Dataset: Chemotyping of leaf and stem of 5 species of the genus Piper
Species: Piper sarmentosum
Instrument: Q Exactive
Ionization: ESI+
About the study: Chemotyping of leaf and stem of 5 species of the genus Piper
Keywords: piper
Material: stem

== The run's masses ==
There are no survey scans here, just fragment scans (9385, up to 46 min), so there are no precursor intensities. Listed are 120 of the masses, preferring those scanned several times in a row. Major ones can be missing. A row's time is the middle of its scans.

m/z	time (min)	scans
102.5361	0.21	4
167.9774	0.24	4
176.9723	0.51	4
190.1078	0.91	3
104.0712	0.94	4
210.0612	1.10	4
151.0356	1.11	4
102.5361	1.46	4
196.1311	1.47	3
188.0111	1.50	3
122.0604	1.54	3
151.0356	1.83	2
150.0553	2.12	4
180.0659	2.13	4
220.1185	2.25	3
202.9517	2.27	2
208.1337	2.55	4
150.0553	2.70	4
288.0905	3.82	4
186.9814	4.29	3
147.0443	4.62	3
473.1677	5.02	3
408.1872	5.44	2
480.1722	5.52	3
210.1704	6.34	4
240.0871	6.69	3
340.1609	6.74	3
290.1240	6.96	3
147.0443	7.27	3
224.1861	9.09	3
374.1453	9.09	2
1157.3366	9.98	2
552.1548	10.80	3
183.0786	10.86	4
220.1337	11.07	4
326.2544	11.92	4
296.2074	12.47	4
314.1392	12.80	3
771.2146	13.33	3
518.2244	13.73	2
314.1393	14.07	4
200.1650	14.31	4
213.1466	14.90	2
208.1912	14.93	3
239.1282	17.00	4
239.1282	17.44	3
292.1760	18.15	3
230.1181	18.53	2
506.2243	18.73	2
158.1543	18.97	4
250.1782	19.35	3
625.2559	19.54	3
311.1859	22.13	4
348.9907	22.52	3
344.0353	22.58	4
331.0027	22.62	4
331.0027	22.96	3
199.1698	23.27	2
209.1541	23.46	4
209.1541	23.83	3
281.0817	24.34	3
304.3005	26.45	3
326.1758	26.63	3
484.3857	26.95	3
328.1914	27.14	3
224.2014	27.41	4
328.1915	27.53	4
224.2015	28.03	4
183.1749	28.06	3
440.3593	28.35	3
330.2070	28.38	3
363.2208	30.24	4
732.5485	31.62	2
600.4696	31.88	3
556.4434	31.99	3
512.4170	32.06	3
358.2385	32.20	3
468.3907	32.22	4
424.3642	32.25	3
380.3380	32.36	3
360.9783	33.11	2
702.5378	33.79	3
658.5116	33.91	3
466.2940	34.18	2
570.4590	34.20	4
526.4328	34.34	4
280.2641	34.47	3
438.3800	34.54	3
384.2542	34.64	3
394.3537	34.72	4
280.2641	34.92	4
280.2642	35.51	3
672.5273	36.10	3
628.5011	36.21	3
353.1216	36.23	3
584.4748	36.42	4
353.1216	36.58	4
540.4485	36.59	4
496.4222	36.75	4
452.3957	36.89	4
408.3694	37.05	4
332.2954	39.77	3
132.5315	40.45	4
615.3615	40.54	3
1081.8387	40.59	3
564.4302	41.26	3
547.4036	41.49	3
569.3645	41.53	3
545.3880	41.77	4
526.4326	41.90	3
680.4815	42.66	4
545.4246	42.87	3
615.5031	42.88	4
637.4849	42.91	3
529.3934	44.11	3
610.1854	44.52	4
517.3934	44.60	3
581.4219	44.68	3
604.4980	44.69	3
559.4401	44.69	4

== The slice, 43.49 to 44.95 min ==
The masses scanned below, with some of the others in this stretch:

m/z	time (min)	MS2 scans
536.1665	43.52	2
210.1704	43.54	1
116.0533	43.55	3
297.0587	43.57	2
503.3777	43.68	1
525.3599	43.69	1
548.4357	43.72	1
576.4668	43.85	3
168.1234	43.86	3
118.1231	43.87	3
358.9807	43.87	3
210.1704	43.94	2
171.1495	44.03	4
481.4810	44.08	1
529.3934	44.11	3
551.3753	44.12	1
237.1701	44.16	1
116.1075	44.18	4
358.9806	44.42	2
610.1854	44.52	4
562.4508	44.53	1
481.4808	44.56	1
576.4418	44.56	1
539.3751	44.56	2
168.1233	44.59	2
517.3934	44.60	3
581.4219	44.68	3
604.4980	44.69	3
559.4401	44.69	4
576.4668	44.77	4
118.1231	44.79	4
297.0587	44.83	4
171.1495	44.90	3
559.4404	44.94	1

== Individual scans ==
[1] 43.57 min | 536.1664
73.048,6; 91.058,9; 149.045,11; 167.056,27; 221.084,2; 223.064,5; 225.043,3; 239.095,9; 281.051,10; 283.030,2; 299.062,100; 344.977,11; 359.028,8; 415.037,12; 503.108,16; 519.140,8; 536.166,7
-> Likely siloxane background ion.

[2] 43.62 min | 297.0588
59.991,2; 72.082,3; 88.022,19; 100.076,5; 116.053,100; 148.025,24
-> Tentative composition C9H17N2O5S2+. A better scan would help confirm this.
Peak formulas, by exact mass:
  88.022 = C3H6NS+
  100.076 = C5H10NO+
  116.053 = C5H10NS+

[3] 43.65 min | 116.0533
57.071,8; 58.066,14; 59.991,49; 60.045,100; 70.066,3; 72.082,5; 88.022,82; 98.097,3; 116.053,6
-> Composition C5H10NS+; not identified further.
Peak formulas, by exact mass:
  57.071 = C4H9+ (CHNS lost)
  58.066 = C3H8N+ (C2H2S lost)
  59.991 = CH2NS+ (C4H8 lost)
  72.082 = C4H10N+ (CS lost)
  88.022 = C3H6NS+ (C2H4 lost)
  116.053 = precursor

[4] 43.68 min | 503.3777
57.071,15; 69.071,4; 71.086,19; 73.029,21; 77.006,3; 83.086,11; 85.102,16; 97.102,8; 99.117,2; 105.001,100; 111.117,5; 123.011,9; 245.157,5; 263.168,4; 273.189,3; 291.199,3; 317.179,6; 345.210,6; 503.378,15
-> C28H55O5S+; most likely C28H54O5S as [M+H]+. No structure assigned. Likely class: Carboxylic acids and derivatives.
Peak formulas, by exact mass:
  57.071 = C4H9+
  71.086 = C5H11+
  73.029 = C3H5O2+
  83.086 = C6H11+
  85.102 = C6H13+
  97.102 = C7H13+
  105.001 = C3H5O2S+
  111.117 = C8H15+
  123.011 = C3H7O3S+
  245.157 = C13H25O2S+
  317.179 = C16H29O4S+
  345.210 = C18H33O4S+
  503.378 = precursor

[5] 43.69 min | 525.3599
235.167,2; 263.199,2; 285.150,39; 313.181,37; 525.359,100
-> Comes out with scan 4, and the two masses fit one molecule, C28H54O5S, as [M+H]+ there and [M+Na]+ here. So this ion is probably C28H54NaO5S+.
Peak formulas, by exact mass:
  235.167 = C13H24NaO2+
  263.199 = C15H28NaO2+
  313.181 = C15H30NaO3S+
  525.359 = precursor

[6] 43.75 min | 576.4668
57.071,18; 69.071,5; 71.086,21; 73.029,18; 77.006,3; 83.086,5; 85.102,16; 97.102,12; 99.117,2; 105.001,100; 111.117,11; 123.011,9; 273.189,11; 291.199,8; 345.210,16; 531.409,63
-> C32H66NO5S+; most likely C32H62O5S as [M+NH4]+. No structure assigned. Likely class: Carboxylic acids and derivatives.
Peak formulas, by exact mass:
  57.071 = C4H9+
  69.071 = C5H9+
  71.086 = C5H11+
  73.029 = C3H5O2+
  83.086 = C6H11+
  85.102 = C6H13+
  97.102 = C7H13+
  105.001 = C3H5O2S+
  111.117 = C8H15+
  123.011 = C3H7O3S+
  273.189 = C15H29O2S+
  291.199 = C15H31O3S+
  531.409 = C30H59O5S+ (C2H7N lost)
Chance of each structure for C32H62O5S [M+NH4]+:
  CCCCCCCCCCCCCCOC(=O)CCS(=O)CCC(=O)OCCCCCCCCCCCC (in silico), p=0.20
  not listed, p=0.80

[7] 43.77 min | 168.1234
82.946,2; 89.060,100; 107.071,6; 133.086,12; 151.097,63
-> Likely Triethylene glycol, OCCOCCOCCO (C6H14O4, [M+NH4]+). Likely class: Organooxygen compounds.
Peak formulas, by exact mass:
  89.060 = C4H9O2+
  107.071 = C4H11O3+ (C2H7NO lost)
  133.086 = C6H13O3+ (H2O + NH3 lost)
  151.097 = C6H15O4+ (NH3 lost)
Chance of each structure for C6H14O4 [M+NH4]+:
  Triethylene glycol, OCCOCCOCCO, p=0.81
  not listed, p=0.19

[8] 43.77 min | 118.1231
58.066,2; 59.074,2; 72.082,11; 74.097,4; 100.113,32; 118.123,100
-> Likely N,N-Diethylethanolamine, CCN(CC)CCO (C6H15NO, [M+H]+). Likely class: Organonitrogen compounds.
Peak formulas, by exact mass:
  58.066 = C3H8N+ (C3H8O lost)
  72.082 = C4H10N+ (C2H6O lost)
  74.097 = C4H12N+ (C2H4O lost)
  100.113 = C6H14N+ (H2O lost)
  118.123 = precursor
Chance of each structure for C6H15NO [M+H]+:
  N,N-Diethylethanolamine, CCN(CC)CCO, p=0.89
  not listed, p=0.11

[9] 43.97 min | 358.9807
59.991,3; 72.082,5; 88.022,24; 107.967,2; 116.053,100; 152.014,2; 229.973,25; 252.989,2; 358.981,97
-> Probably not a sample metabolite as such: aluminium adduct ion, AlC15H8O7S+.

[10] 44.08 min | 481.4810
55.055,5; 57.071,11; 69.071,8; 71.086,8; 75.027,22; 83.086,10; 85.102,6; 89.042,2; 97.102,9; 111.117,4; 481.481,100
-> Small ions: 111.117 C8H15+, 97.102 C7H13+, 83.086 C6H11+. No formula scored well. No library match.

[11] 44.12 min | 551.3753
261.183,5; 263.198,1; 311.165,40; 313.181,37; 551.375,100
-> Ranked ion formulas (unconfirmed): C30H56NaO5S+, score 0.29. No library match.

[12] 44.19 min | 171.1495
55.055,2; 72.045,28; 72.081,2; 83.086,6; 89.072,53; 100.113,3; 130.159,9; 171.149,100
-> [M+H]+ of C9H18N2O; best candidate, uncertain: 3-Cyclohexyl-1,1-dimethylurea, CN(C)C(=O)NC1CCCCC1.
Peak formulas, by exact mass:
  72.045 = C3H6NO+ (C6H13N lost)
  83.086 = C6H11+ (C3H8N2O lost)
  89.072 = C3H9N2O+ (C6H10 lost)
  100.113 = C6H14N+ (C3H5NO lost)
  171.149 = precursor
Chance of each structure for C9H18N2O [M+H]+:
  3-Cyclohexyl-1,1-dimethylurea, CN(C)C(=O)NC1CCCCC1, p=0.53
  not listed, p=0.47

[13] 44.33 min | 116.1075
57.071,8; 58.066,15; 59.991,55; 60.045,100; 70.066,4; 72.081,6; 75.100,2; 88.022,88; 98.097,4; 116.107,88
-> Composition C6H14NO+; not identified further.

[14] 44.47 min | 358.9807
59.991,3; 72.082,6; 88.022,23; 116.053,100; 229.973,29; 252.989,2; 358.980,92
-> Probably not a sample metabolite as such: aluminium adduct ion, AlC15H8O7S+.

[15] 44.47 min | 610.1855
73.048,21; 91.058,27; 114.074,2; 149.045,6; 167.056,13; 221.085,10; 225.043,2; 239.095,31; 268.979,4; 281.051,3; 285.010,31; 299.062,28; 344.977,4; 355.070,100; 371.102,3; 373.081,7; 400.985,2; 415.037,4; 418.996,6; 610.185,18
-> Likely siloxane background ion.

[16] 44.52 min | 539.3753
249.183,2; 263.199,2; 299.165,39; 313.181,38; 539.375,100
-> C29H56NaO5S+; most likely C29H56O5S as [M+Na]+. No structure assigned. Likely class: Carboxylic acids and derivatives. Another ion of the same compound would help confirm this.
Peak formulas, by exact mass:
  249.183 = C14H26NaO2+
  263.199 = C15H28NaO2+
  299.165 = C14H28NaO3S+
  313.181 = C15H30NaO3S+
  539.375 = precursor

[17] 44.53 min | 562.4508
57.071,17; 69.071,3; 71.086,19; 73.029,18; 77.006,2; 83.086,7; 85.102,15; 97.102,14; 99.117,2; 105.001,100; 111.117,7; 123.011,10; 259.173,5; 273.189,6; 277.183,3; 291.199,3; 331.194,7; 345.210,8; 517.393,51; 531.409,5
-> Neutral losses: C2H7N to 517.393. Small ions: 111.117 C8H15+, 97.102 C7H13+. No formula scored well. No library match.

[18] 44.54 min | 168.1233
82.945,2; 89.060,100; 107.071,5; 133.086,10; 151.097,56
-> Likely Triethylene glycol, OCCOCCOCCO (C6H14O4, [M+NH4]+). Likely class: Organooxygen compounds.
Peak formulas, by exact mass:
  89.060 = C4H9O2+
  107.071 = C4H11O3+ (C2H7NO lost)
  133.086 = C6H13O3+ (H2O + NH3 lost)
  151.097 = C6H15O4+ (NH3 lost)
Chance of each structure for C6H14O4 [M+NH4]+:
  Triethylene glycol, OCCOCCOCCO, p=0.81
  not listed, p=0.19

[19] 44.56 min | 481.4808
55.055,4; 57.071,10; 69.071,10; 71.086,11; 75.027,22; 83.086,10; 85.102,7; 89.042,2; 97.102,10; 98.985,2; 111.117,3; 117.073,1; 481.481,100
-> Small ions: 111.117 C8H15+, 97.102 C7H13+, 85.102 C6H13+. No formula scored well. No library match.

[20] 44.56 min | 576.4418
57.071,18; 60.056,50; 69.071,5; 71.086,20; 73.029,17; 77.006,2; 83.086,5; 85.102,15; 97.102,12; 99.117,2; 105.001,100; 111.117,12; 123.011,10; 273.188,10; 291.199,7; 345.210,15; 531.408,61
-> Small ions: 111.117 C8H15+, 97.102 C7H13+, 85.102 C6H13+. No formula scored well. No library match.

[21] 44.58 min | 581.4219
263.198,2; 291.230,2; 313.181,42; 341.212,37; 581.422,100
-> C32H62NaO5S+; most likely C32H62O5S as [M+Na]+. No structure assigned. Likely class: Carboxylic acids and derivatives. Another ion of the same compound would help confirm this.
Peak formulas, by exact mass:
  263.198 = C15H28NaO2+
  341.212 = C17H34NaO3S+
  581.422 = precursor

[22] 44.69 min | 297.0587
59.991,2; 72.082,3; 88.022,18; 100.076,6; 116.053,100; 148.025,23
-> Tentative composition C9H17N2O5S2+. A better scan would help confirm this.
Peak formulas, by exact mass:
  88.022 = C3H6NS+
  100.076 = C5H10NO+
  116.053 = C5H10NS+

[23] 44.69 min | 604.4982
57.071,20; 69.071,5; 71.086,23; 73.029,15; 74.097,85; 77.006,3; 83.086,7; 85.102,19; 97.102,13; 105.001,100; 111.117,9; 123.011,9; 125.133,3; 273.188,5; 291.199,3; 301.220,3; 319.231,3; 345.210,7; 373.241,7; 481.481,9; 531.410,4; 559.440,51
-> Tentative composition C34H70NO5S+.
Peak formulas, by exact mass:
  57.071 = C4H9+
  69.071 = C5H9+
  71.086 = C5H11+
  73.029 = C3H5O2+
  83.086 = C6H11+
  85.102 = C6H13+
  97.102 = C7H13+
  105.001 = C3H5O2S+
  111.117 = C8H15+
  123.011 = C3H7O3S+
  273.188 = C15H29O2S+
  481.481 = C32H65S+
  559.440 = C32H63O5S+ (C2H7N lost)

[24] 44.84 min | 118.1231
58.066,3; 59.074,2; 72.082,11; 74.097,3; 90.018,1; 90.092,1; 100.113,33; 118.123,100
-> Likely N,N-Diethylethanolamine, CCN(CC)CCO (C6H15NO, [M+H]+). Likely class: Organonitrogen compounds.
Peak formulas, by exact mass:
  58.066 = C3H8N+ (C3H8O lost)
  72.082 = C4H10N+ (C2H6O lost)
  74.097 = C4H12N+ (C2H4O lost)
  100.113 = C6H14N+ (H2O lost)
  118.123 = precursor
Chance of each structure for C6H15NO [M+H]+:
  N,N-Diethylethanolamine, CCN(CC)CCO, p=0.89
  not listed, p=0.11

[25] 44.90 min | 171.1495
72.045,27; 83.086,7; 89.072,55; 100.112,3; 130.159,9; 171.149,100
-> [M+H]+ of C9H18N2O; best candidate, uncertain: 3-Cyclohexyl-1,1-dimethylurea, CN(C)C(=O)NC1CCCCC1.
Peak formulas, by exact mass:
  72.045 = C3H6NO+ (C6H13N lost)
  83.086 = C6H11+ (C3H8N2O lost)
  89.072 = C3H9N2O+ (C6H10 lost)
  100.112 = C6H14N+ (C3H5NO lost)
  171.149 = precursor
Chance of each structure for C9H18N2O [M+H]+:
  3-Cyclohexyl-1,1-dimethylurea, CN(C)C(=O)NC1CCCCC1, p=0.53
  not listed, p=0.47

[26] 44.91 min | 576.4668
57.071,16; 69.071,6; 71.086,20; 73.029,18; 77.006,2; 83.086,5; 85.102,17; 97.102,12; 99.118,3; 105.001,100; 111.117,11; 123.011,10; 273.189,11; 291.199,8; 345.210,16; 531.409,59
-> C32H66NO5S+; most likely C32H62O5S as [M+NH4]+. No structure assigned. Likely class: Carboxylic acids and derivatives.
Peak formulas, by exact mass:
  57.071 = C4H9+
  69.071 = C5H9+
  71.086 = C5H11+
  73.029 = C3H5O2+
  83.086 = C6H11+
  85.102 = C6H13+
  97.102 = C7H13+
  105.001 = C3H5O2S+
  111.117 = C8H15+
  123.011 = C3H7O3S+
  273.189 = C15H29O2S+
  291.199 = C15H31O3S+
  531.409 = C30H59O5S+ (C2H7N lost)
Chance of each structure for C32H62O5S [M+NH4]+:
  CCCCCCCCCCCCCCOC(=O)CCS(=O)CCC(=O)OCCCCCCCCCCCC (in silico), p=0.20
  not listed, p=0.80

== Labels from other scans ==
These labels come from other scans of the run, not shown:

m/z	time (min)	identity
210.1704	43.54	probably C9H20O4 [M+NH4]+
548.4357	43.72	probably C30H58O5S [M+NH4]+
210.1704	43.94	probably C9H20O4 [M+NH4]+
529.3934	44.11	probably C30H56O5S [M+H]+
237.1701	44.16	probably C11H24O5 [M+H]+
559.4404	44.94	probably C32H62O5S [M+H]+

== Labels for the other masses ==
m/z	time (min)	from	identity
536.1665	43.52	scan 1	probably a siloxane background ion
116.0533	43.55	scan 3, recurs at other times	C5H10NS+ (perhaps background, or a peak's tail)
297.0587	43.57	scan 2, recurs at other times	tentatively C9H17N2O5S2+ (perhaps background, or a peak's tail)
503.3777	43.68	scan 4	probably C28H54O5S [M+H]+
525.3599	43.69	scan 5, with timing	probably [M+Na]+ of the molecule that gives 503.3777 (C28H54O5S)
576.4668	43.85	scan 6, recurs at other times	probably C32H62O5S [M+NH4]+ (perhaps background, or a peak's tail)
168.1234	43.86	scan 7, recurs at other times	likely Triethylene glycol, C6H14O4 [M+NH4]+, usually a lab contaminant (perhaps background, or a peak's tail)
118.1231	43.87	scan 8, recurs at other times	likely N,N-Diethylethanolamine, C6H15NO [M+H]+, usually a lab contaminant (perhaps background, or a peak's tail)
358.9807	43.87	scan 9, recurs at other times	probably an aluminium adduct ion (perhaps background, or a peak's tail)
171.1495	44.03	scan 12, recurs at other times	tentatively 3-Cyclohexyl-1,1-dimethylurea, C9H18N2O [M+H]+ (perhaps background, or a peak's tail)
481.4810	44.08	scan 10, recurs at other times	unknown (perhaps background, or a peak's tail)
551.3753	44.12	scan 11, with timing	probably [M+Na]+ of the molecule that gives 529.3934 (C30H56O5S)
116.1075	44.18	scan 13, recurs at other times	probably C6H14NO+ (perhaps background, or a peak's tail)
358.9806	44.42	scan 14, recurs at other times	probably an aluminium adduct ion (perhaps background, or a peak's tail)
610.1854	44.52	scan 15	probably a siloxane background ion
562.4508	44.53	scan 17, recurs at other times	unknown (perhaps background, or a peak's tail)
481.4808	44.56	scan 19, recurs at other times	unknown (perhaps background, or a peak's tail)
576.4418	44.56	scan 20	unknown
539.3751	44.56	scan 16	probably C29H56O5S [M+Na]+
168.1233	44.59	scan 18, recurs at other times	likely Triethylene glycol, C6H14O4 [M+NH4]+, usually a lab contaminant (perhaps background, or a peak's tail)
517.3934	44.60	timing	probably [M+H]+ of the molecule that gives 539.3751 (C29H56O5S)
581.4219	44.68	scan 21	probably C32H62O5S [M+Na]+
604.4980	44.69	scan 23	tentatively C34H70NO5S+
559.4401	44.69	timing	probably [M+H]+ of the molecule that gives 581.4219 (C32H62O5S)
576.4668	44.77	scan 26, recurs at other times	probably C32H62O5S [M+NH4]+ (perhaps background, or a peak's tail)
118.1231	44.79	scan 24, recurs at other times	likely N,N-Diethylethanolamine, C6H15NO [M+H]+, usually a lab contaminant (perhaps background, or a peak's tail)
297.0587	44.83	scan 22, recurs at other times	tentatively C9H17N2O5S2+ (perhaps background, or a peak's tail)
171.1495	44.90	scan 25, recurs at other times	tentatively 3-Cyclohexyl-1,1-dimethylurea, C9H18N2O [M+H]+ (perhaps background, or a peak's tail)

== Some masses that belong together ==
- At 43.68 min, 2 masses probably come from one molecule, C28H54O5S: 503.3777 [M+H]+ and 525.3599 [M+Na]+.
- At 44.11 min, 2 masses probably come from one molecule, C30H56O5S: 529.3934 [M+H]+ and 551.3753 [M+Na]+.
- At 44.56 min, 2 masses probably come from one molecule, C29H56O5S: 539.3751 [M+Na]+ and 517.3934 [M+H]+.
- At 44.68 min, 2 masses probably come from one molecule, C32H62O5S: 581.4219 [M+Na]+ and 559.4401 [M+H]+.